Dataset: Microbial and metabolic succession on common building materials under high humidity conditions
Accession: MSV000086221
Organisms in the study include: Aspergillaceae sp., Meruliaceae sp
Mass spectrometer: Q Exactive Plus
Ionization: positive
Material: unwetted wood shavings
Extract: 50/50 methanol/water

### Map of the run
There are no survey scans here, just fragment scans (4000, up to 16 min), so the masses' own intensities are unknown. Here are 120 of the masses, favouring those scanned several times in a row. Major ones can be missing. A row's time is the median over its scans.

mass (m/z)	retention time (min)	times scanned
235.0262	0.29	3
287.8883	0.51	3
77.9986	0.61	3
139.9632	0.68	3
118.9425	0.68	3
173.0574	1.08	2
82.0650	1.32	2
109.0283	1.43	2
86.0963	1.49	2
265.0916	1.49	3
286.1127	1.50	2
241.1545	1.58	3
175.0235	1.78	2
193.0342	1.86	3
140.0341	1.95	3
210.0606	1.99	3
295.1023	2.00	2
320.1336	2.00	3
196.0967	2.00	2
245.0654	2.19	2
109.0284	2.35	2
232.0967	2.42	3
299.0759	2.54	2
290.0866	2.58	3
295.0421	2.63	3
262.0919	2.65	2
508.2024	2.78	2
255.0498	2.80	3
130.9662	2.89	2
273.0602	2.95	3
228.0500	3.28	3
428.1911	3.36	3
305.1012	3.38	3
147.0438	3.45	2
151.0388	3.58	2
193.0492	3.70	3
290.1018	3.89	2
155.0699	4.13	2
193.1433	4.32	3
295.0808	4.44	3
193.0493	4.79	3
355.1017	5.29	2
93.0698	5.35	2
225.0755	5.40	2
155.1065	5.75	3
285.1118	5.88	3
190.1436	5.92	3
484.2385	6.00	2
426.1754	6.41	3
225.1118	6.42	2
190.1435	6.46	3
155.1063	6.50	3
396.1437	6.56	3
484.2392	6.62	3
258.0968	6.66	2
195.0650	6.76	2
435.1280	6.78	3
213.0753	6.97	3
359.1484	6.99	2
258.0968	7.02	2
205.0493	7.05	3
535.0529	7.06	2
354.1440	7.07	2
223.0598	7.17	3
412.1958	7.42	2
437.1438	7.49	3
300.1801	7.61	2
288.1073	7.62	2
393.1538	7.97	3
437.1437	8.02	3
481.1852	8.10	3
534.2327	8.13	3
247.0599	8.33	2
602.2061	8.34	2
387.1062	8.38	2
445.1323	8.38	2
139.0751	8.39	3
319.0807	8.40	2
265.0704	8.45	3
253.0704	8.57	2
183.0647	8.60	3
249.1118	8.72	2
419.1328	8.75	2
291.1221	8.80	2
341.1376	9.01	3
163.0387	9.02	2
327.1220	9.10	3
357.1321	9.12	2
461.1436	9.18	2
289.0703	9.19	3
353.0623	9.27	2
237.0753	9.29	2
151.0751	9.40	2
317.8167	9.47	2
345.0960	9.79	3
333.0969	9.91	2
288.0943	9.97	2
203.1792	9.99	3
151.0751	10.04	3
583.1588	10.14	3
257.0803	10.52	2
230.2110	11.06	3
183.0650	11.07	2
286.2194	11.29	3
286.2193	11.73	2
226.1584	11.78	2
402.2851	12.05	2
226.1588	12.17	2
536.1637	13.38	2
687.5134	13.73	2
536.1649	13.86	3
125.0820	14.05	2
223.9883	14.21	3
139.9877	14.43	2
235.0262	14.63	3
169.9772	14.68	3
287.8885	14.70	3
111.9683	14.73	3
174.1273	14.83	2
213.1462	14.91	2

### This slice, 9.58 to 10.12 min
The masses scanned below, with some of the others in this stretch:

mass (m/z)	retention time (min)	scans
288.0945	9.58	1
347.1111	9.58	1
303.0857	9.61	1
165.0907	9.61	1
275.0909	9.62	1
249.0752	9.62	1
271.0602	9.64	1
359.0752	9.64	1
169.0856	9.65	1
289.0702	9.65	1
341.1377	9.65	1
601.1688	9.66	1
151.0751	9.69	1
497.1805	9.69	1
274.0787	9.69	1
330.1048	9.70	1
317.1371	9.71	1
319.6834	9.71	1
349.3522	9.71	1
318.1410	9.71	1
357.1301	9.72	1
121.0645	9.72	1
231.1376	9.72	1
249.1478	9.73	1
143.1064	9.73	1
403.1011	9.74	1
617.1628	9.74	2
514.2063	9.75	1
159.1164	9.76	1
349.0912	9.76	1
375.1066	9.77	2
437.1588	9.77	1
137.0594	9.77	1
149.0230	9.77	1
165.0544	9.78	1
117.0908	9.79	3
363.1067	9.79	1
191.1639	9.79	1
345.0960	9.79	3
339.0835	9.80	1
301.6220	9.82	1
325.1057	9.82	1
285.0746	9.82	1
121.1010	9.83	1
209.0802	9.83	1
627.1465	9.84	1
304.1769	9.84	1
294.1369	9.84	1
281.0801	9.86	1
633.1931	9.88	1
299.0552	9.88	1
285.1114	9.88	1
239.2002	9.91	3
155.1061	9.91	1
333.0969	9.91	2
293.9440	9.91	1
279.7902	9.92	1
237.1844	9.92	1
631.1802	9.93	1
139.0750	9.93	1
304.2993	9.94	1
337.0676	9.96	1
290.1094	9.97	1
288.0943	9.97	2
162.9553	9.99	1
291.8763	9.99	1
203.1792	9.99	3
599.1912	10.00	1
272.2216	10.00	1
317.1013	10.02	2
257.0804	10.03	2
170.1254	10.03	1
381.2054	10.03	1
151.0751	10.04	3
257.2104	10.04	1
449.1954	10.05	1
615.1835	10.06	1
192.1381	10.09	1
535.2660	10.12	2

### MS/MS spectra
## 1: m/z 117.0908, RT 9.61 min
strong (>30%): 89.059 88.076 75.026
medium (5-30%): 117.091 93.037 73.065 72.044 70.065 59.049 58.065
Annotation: Tentative composition C6H13O2+.

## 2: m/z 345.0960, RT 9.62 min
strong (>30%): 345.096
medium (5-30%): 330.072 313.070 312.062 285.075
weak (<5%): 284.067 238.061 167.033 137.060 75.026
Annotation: C18H17O7+; most likely C18H16O7 as [M+H]+. No structure assigned.
Chance of each structure for C18H16O7 [M+H]+:
  Cirsilineol, COc1cc(-c2cc(=O)c3c(O)c(OC)c(OC)cc3o2)ccc1O, p=50%
  Eupatorin, COc1ccc(-c2cc(=O)c3c(O)c(OC)c(OC)cc3o2)cc1O, p=31%
  other, p=19%
Annotated peaks:
  137.060 C8H9O2+
  167.033 C8H7O4+ (C10H10O3 lost)
  284.067 C16H12O5+•
  285.075 C16H13O5+ (C2H4O2 lost)
  312.062 C17H12O6+•
  313.070 C17H13O6+ (CH4O lost)
  330.072 C17H14O7+•
  345.096 C18H17O7+ (precursor)

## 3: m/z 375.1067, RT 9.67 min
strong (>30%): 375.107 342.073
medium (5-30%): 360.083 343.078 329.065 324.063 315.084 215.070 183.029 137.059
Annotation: C19H19O8+; most likely C19H18O8 as [M+H]+. No structure assigned.
Annotated peaks:
  137.059 C8H9O2+
  183.029 C8H7O5+ (C11H12O3 lost)
  215.070 C13H11O3+ (C6H8O5 lost)
  324.063 C18H12O6+•
  329.065 C17H13O7+ (C2H6O lost)
  342.073 C18H14O7+•
  360.083 C18H16O8+•
  375.107 C19H19O8+ (precursor)

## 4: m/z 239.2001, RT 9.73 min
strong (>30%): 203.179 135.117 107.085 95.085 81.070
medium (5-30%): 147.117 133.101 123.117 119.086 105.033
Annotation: The ion is C15H27O2+.
Annotated peaks:
  81.070 C6H9+ (C9H18O2 lost)
  95.085 C7H11+ (C8H16O2 lost)
  107.085 C8H11+ (C7H16O2 lost)
  119.086 C9H11+
  123.117 C9H15+ (C6H12O2 lost)
  135.117 C10H15+ (C5H12O2 lost)
  203.179 C15H23+ (2 H2O lost)

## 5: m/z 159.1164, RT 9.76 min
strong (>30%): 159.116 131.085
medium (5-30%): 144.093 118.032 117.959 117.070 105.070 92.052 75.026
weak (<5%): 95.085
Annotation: Tentative composition C12H15+. May be an in-source fragment.
Annotated peaks:
  95.085 C7H11+ (C5H4 lost)
  105.070 C8H9+ (C4H6 lost)
  117.070 C9H9+ (C3H6 lost)
  131.085 C10H11+ (C2H4 lost)
  144.093 C11H12+•
  159.116 C12H15+ (precursor)

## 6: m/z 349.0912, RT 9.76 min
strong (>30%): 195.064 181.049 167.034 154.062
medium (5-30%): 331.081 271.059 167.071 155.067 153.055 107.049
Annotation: C17H17O8+; most likely C17H16O8 as [M+H]+. No structure assigned.
Annotated peaks:
  107.049 C7H7O+
  153.055 C8H9O3+ (C9H8O5 lost)
  154.062 C8H10O3+•
  167.034 C8H7O4+ (C9H10O4 lost)
  167.071 C9H11O3+ (C8H6O5 lost)
  181.049 C9H9O4+ (C8H8O4 lost)
  195.064 C10H11O4+ (C7H6O4 lost)
  271.059 C15H11O5+ (C2H6O3 lost)
  331.081 C17H15O7+ (H2O lost)

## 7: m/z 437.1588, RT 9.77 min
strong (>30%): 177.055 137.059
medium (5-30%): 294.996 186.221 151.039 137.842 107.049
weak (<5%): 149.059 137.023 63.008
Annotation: Ranked ion formulas (unconfirmed): C25H25O7+, score 0.83; C17H29N2O9S+, score 0.13. Top candidate: [M+H]+ of C25H24O7. Assuming C25H25O7+: assigned product ions: 177.055 C10H9O3+, 151.039 C8H7O3+, 149.059 C9H9O2+, 137.059 C8H9O2+, 107.049 C7H7O+. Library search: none.

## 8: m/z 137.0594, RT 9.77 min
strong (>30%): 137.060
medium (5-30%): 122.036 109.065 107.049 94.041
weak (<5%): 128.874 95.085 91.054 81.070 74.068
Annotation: The ion is C8H9O2+.
Annotated peaks:
  81.070 C6H9+ (C2O2 lost)
  91.054 C7H7+ (CH2O2 lost)
  94.041 C6H6O+•
  107.049 C7H7O+ (CH2O lost)
  109.065 C7H9O+ (CO lost)
  122.036 C7H6O2+•
  137.060 C8H9O2+ (precursor)

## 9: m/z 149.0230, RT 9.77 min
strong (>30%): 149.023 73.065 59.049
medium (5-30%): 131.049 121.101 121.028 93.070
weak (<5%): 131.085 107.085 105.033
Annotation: The ion is C8H5O3+. May be an in-source fragment.

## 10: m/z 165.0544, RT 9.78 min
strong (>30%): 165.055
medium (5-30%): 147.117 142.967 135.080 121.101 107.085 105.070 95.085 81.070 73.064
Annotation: The ion is C9H9O3+.

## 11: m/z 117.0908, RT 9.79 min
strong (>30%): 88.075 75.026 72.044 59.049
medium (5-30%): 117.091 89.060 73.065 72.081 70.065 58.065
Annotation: Mass differences fit C2H4 to 89.060. By mass alone: 89.060 C4H9O2+, 88.075 C4H10NO+, 73.065 C4H9O+, 72.081 C4H10N+, 72.044 C3H6NO+, 70.065 C4H8N+, 59.049 C3H7O+, 58.065 C3H8N+. No formula scored well. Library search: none.

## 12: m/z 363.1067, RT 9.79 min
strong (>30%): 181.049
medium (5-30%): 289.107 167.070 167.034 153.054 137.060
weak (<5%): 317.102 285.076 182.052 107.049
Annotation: C18H19O8+; most likely C18H18O8 as [M+H]+. No structure assigned.
Annotated peaks:
  137.060 C8H9O2+
  153.054 C8H9O3+
  167.034 C8H7O4+ (C10H12O4 lost)
  167.070 C9H11O3+ (C9H8O5 lost)
  181.049 C9H9O4+ (C9H10O4 lost)
  289.107 C16H17O5+ (C2H2O3 lost)
  317.102 C17H17O6+ (CH2O2 lost)

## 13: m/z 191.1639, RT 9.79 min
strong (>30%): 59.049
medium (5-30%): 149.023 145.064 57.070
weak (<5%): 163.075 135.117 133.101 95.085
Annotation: C10H23O3+; most likely C10H22O3 as [M+H]+. No structure assigned. Class: Organooxygen compounds.
Chance of each structure for C10H22O3 [M+H]+:
  1-(1-butoxypropan-2-yloxy)propan-2-ol, CCCCOCC(C)OCC(C)O, p=17%
  3-(3-butoxypropoxy)propan-1-ol, CCCCOCCCOCCCO (in silico), p=3%
  other, p=80%
Annotated peaks:
  57.070 C4H9+ (C6H14O3 lost)
  59.049 C3H7O+ (C7H16O2 lost)

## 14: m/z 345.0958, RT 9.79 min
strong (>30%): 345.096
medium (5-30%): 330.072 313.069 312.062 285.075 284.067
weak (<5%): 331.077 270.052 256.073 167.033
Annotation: Neutral formula C18H16O7 ([M+H]+); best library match Eupatorin, SMILES COc1ccc(-c2cc(=O)c3c(O)c(OC)c(OC)cc3o2)cc1O. Isomers are not excluded.
Annotated peaks:
  284.067 C16H12O5+•
  285.075 C16H13O5+ (C2H4O2 lost)
  312.062 C17H12O6+•
  313.069 C17H13O6+ (CH4O lost)
  330.072 C17H14O7+•
  345.096 C18H17O7+ (precursor)

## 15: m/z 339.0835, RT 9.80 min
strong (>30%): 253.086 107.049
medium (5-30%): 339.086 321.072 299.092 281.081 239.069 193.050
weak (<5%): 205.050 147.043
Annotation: Tentative composition C17H16NaO6+.
Chance of each structure for C17H16O6 [M+Na]+:
  COc1cc(O)c2c(c1O)OCC(Cc1ccc(O)cc1)C2=O, p=12%
  other, p=88%
Annotated peaks:
  107.049 C7H7O+
  193.050 C10H9O4+ (C7H7NaO2 lost)
  239.069 C15H11O3+ (C2H5NaO3 lost)
  253.086 C16H13O3+ (CH3NaO3 lost)
  281.081 C17H13O4+
  299.092 C17H15O5+ (HNaO lost)
  321.072 C17H14NaO5+ (H2O lost)
  339.086 C17H16NaO6+ (precursor)

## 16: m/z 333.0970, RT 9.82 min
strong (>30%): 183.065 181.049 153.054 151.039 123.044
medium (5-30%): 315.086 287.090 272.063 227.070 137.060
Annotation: C17H17O7+; most likely C17H16O7 as [M+H]+. No structure assigned.
Annotated peaks:
  123.044 C7H7O2+
  137.060 C8H9O2+ (C9H8O5 lost)
  151.039 C8H7O3+ (C9H10O4 lost)
  153.054 C8H9O3+ (C9H8O4 lost)
  181.049 C9H9O4+ (C8H8O3 lost)
  183.065 C9H11O4+ (C8H6O3 lost)
  227.070 C14H11O3+ (C3H6O4 lost)
  287.090 C16H15O5+ (CH2O2 lost)
  315.086 C17H15O6+ (H2O lost)

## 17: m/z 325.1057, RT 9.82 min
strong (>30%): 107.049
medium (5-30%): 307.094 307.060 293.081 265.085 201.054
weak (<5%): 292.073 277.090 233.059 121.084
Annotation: Mass differences fit C2H4O2 to 265.085. Ranked ion formulas (unconfirmed): C19H17O5+, score 0.77; C11H21N2O7S+, score 0.11. Assuming C19H17O5+: assigned ions: 293.081 C18H13O4+, 265.085 C17H13O3+, 233.059 C16H9O2+, 201.054 C12H9O3+, 107.049 C7H7O+. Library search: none.

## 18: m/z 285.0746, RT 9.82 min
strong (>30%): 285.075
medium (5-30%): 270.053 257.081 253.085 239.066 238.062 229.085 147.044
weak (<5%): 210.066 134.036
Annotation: The ion is C16H13O5+. May be an in-source fragment.
Annotated peaks:
  134.036 C8H6O2+•
  147.044 C9H7O2+ (C7H6O3 lost)
  210.066 C14H10O2+•
  229.085 C14H13O3+ (C2O2 lost)
  238.062 C15H10O3+•
  257.081 C15H13O4+ (CO lost)
  270.053 C15H10O5+•
  285.075 C16H13O5+ (precursor)

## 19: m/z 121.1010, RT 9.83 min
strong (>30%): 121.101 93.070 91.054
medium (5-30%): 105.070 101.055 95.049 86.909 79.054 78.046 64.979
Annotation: The ion is C9H13+.
Annotated peaks:
  79.054 C6H7+ (C3H6 lost)
  91.054 C7H7+ (C2H6 lost)
  93.070 C7H9+ (C2H4 lost)
  105.070 C8H9+ (CH4 lost)
  121.101 C9H13+ (precursor)

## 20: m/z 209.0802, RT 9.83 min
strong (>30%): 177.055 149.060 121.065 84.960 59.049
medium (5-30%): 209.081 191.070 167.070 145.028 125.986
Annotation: The ion is C11H13O4+.
Chance of each structure for C11H12O4 [M+H]+:
  Sinapaldehyde, COc1cc(C=CC=O)cc(OC)c1O, p=19%
  Methyl ferulate, COC(=O)C=Cc1ccc(O)c(OC)c1, p=6%
  other, p=75%
Annotated peaks:
  59.049 C3H7O+ (C8H6O3 lost)
  121.065 C8H9O+ (C3H4O3 lost)
  145.028 C9H5O2+
  149.060 C9H9O2+ (C2H4O2 lost)
  167.070 C9H11O3+ (C2H2O lost)
  177.055 C10H9O3+ (CH4O lost)
  191.070 C11H11O3+ (H2O lost)
  209.081 C11H13O4+ (precursor)

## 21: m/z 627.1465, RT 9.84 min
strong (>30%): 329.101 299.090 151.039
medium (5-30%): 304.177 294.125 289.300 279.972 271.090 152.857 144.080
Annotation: Tentatively COc1cc(C=O)cc(-c2cc(C=O)cc(OC)c2O)c1O (C16H14O6, [2M+Na]+). This ion alone may not settle the call.
Annotated peaks:
  151.039 C8H7O3+
  294.125 C19H18O3+•
  299.090 C17H15O5+
  329.101 C18H17O6+

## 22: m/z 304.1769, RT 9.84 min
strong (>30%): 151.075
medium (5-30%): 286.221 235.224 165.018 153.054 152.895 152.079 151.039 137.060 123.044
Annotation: No formula scored well. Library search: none.

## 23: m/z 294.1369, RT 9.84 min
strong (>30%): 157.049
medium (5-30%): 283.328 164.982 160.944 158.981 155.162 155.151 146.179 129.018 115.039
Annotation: By mass alone: 115.039 C5H7O3+. Ranked ion formulas (unconfirmed): C12H24NO5S+, score 0.12. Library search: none.

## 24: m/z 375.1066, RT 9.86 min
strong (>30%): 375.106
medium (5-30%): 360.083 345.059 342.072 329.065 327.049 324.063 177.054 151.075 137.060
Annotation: C19H19O8+; most likely C19H18O8 as [M+H]+. No structure assigned.
Annotated peaks:
  137.060 C8H9O2+
  151.075 C9H11O2+
  177.054 C10H9O3+ (C9H10O5 lost)
  324.063 C18H12O6+•
  327.049 C17H11O7+
  329.065 C17H13O7+ (C2H6O lost)
  342.072 C18H14O7+•
  345.059 C17H13O8+ (C2H6 lost)
  360.083 C18H16O8+•
  375.106 C19H19O8+ (precursor)

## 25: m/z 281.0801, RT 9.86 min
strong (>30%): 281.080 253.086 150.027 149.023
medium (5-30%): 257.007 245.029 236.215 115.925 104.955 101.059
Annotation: Tentative composition C17H13O4+.

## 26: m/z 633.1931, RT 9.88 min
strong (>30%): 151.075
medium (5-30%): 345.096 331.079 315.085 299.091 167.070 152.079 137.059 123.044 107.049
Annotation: By mass alone: 123.044 C7H7O2+, 107.049 C7H7O+. Ranked ion formulas (unconfirmed): C29H33N2O14+, score 0.14. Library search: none.

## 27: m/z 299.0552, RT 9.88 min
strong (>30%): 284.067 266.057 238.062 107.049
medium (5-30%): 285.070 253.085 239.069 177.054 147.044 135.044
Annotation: Tentative composition C16H11O6+. May be an in-source fragment.

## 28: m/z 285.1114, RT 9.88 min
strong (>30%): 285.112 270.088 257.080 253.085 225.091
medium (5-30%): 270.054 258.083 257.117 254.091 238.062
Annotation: C17H17O4+; most likely C17H16O4 as [M+H]+. No structure assigned.
Annotated peaks:
  225.091 C15H13O2+ (C2H4O2 lost)
  238.062 C15H10O3+•
  253.085 C16H13O3+ (CH4O lost)
  257.080 C15H13O4+ (C2H4 lost)
  257.117 C16H17O3+ (CO lost)
  270.088 C16H14O4+•
  285.112 C17H17O4+ (precursor)

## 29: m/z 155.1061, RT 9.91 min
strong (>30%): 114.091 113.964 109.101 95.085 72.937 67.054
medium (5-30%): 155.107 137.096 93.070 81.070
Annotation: C9H15O2+; most likely C9H14O2 as [M+H]+. No structure assigned.
Chance of each structure for C9H14O2 [M+H]+:
  5-pent-1-enyloxolan-2-one, CCCC=CC1CCC(=O)O1, p=14%
  other, p=86%
Annotated peaks:
  67.054 C5H7+ (C4H8O2 lost)
  81.070 C6H9+ (C3H6O2 lost)
  93.070 C7H9+ (C2H6O2 lost)
  95.085 C7H11+ (C2H4O2 lost)
  109.101 C8H13+ (CH2O2 lost)
  137.096 C9H13O+ (H2O lost)
  155.107 C9H15O2+ (precursor)

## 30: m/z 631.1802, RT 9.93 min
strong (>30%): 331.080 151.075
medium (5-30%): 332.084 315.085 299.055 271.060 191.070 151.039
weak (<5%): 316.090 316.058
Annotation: Ranked ion formulas (unconfirmed): C34H31O12+, score 0.74. Top candidate: [M+H]+ of C34H30O12. Assuming C34H31O12+: assigned product ions: 331.080 C17H15O7+, 315.085 C17H15O6+, 299.055 C16H11O6+, 271.060 C15H11O5+, 191.070 C11H11O3+, 151.075 C9H11O2+, 151.039 C8H7O3+. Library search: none.

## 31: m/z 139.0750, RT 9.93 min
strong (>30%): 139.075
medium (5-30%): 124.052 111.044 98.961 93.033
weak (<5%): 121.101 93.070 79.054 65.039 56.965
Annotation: C8H11O2+; most likely C8H10O2 as [M+H]+. No structure assigned.
Annotated peaks:
  65.039 C5H5+ (C3H6O2 lost)
  79.054 C6H7+ (C2H4O2 lost)
  93.033 C6H5O+ (C2H6O lost)
  93.070 C7H9+ (CH2O2 lost)
  111.044 C6H7O2+ (C2H4 lost)
  124.052 C7H8O2+•
  139.075 C8H11O2+ (precursor)

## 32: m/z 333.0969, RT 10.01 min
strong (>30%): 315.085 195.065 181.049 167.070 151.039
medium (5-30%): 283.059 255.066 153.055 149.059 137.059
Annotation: C17H17O7+; most likely C17H16O7 as [M+H]+. No structure assigned.
Annotated peaks:
  137.059 C8H9O2+ (C9H8O5 lost)
  149.059 C9H9O2+ (C8H8O5 lost)
  151.039 C8H7O3+ (C9H10O4 lost)
  153.055 C8H9O3+ (C9H8O4 lost)
  167.070 C9H11O3+ (C8H6O4 lost)
  181.049 C9H9O4+ (C8H8O3 lost)
  195.065 C10H11O4+ (C7H6O3 lost)
  255.066 C15H11O4+ (C2H6O3 lost)
  283.059 C16H11O5+
  315.085 C17H15O6+ (H2O lost)

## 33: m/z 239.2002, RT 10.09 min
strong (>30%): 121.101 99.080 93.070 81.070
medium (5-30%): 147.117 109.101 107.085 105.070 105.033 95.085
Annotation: C15H27O2+; most likely C15H26O2 as [M+H]+. No structure assigned.
Annotated peaks:
  81.070 C6H9+ (C9H18O2 lost)
  93.070 C7H9+ (C8H18O2 lost)
  95.085 C7H11+ (C8H16O2 lost)
  99.080 C6H11O+ (C9H16O lost)
  105.070 C8H9+
  107.085 C8H11+ (C7H16O2 lost)
  109.101 C8H13+ (C7H14O2 lost)
  121.101 C9H13+ (C6H14O2 lost)

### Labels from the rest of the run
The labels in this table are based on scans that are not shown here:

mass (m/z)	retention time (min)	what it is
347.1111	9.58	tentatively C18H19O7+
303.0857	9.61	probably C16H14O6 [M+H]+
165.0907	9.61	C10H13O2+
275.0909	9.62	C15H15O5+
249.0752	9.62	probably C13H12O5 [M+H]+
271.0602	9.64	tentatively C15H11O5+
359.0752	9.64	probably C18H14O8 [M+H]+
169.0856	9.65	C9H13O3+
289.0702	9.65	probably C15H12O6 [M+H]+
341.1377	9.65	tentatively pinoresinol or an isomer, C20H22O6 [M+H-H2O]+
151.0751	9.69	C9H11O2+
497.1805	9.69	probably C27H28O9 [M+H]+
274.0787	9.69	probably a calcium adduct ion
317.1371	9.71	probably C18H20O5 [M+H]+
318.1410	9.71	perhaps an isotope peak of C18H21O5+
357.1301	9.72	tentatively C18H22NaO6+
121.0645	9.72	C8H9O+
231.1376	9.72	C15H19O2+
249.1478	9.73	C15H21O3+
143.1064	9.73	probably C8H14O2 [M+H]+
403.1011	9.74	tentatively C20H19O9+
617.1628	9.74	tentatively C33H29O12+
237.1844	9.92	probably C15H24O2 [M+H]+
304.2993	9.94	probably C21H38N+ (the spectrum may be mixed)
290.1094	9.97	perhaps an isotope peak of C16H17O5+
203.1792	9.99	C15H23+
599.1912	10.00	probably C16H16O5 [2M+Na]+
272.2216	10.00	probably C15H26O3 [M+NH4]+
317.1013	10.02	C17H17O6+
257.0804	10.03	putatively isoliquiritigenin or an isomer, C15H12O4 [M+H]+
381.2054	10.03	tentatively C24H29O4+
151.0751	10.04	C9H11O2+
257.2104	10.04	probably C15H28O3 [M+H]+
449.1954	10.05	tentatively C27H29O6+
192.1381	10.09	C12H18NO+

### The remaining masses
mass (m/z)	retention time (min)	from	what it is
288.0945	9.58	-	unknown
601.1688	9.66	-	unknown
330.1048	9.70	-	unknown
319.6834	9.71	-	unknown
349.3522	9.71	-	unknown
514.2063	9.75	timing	probably [M+NH4]+ of the molecule that gives 497.1805 (C27H28O9)
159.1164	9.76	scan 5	tentatively C12H15+
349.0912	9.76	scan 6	probably C17H16O8 [M+H]+
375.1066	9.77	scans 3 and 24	probably C19H18O8 [M+H]+
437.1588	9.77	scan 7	unknown
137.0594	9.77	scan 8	C8H9O2+
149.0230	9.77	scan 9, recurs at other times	probably C8H5O3+ (perhaps background, or a peak's tail)
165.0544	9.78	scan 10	probably C9H9O3+
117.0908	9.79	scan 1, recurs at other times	tentatively C6H13O2+ (perhaps background, or a peak's tail)
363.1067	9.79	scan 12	probably C18H18O8 [M+H]+
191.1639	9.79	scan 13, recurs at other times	probably C10H22O3 [M+H]+ (perhaps background, or a peak's tail)
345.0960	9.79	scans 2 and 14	putatively Eupatorin, C18H16O7 [M+H]+
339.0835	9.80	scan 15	tentatively C17H16NaO6+
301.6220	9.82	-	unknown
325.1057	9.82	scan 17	unknown
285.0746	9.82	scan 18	C16H13O5+
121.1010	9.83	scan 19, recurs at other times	C9H13+ (perhaps background, or a peak's tail)
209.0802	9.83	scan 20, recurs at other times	C11H13O4+ (perhaps background, or a peak's tail)
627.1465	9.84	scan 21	tentatively COc1cc(C=O)cc(-c2cc(C=O)cc(OC)c2O)c1O, C16H14O6 [2M+Na]+
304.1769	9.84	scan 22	unknown
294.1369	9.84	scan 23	unknown
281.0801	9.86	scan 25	tentatively C17H13O4+
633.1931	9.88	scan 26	unknown
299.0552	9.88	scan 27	tentatively C16H11O6+
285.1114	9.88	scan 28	probably C17H16O4 [M+H]+
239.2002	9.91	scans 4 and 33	probably C15H26O2 [M+H]+
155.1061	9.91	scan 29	probably C9H14O2 [M+H]+
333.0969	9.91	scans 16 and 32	probably C17H16O7 [M+H]+
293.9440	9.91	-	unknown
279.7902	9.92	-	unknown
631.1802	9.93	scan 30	unknown
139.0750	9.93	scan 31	probably C8H10O2 [M+H]+
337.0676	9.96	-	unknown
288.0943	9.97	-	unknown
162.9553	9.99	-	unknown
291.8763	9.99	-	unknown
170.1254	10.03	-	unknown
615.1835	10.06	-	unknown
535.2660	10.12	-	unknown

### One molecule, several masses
- At 9.69 min, 2 masses probably come from one molecule, C27H28O9: 497.1805 [M+H]+ and 514.2063 [M+NH4]+.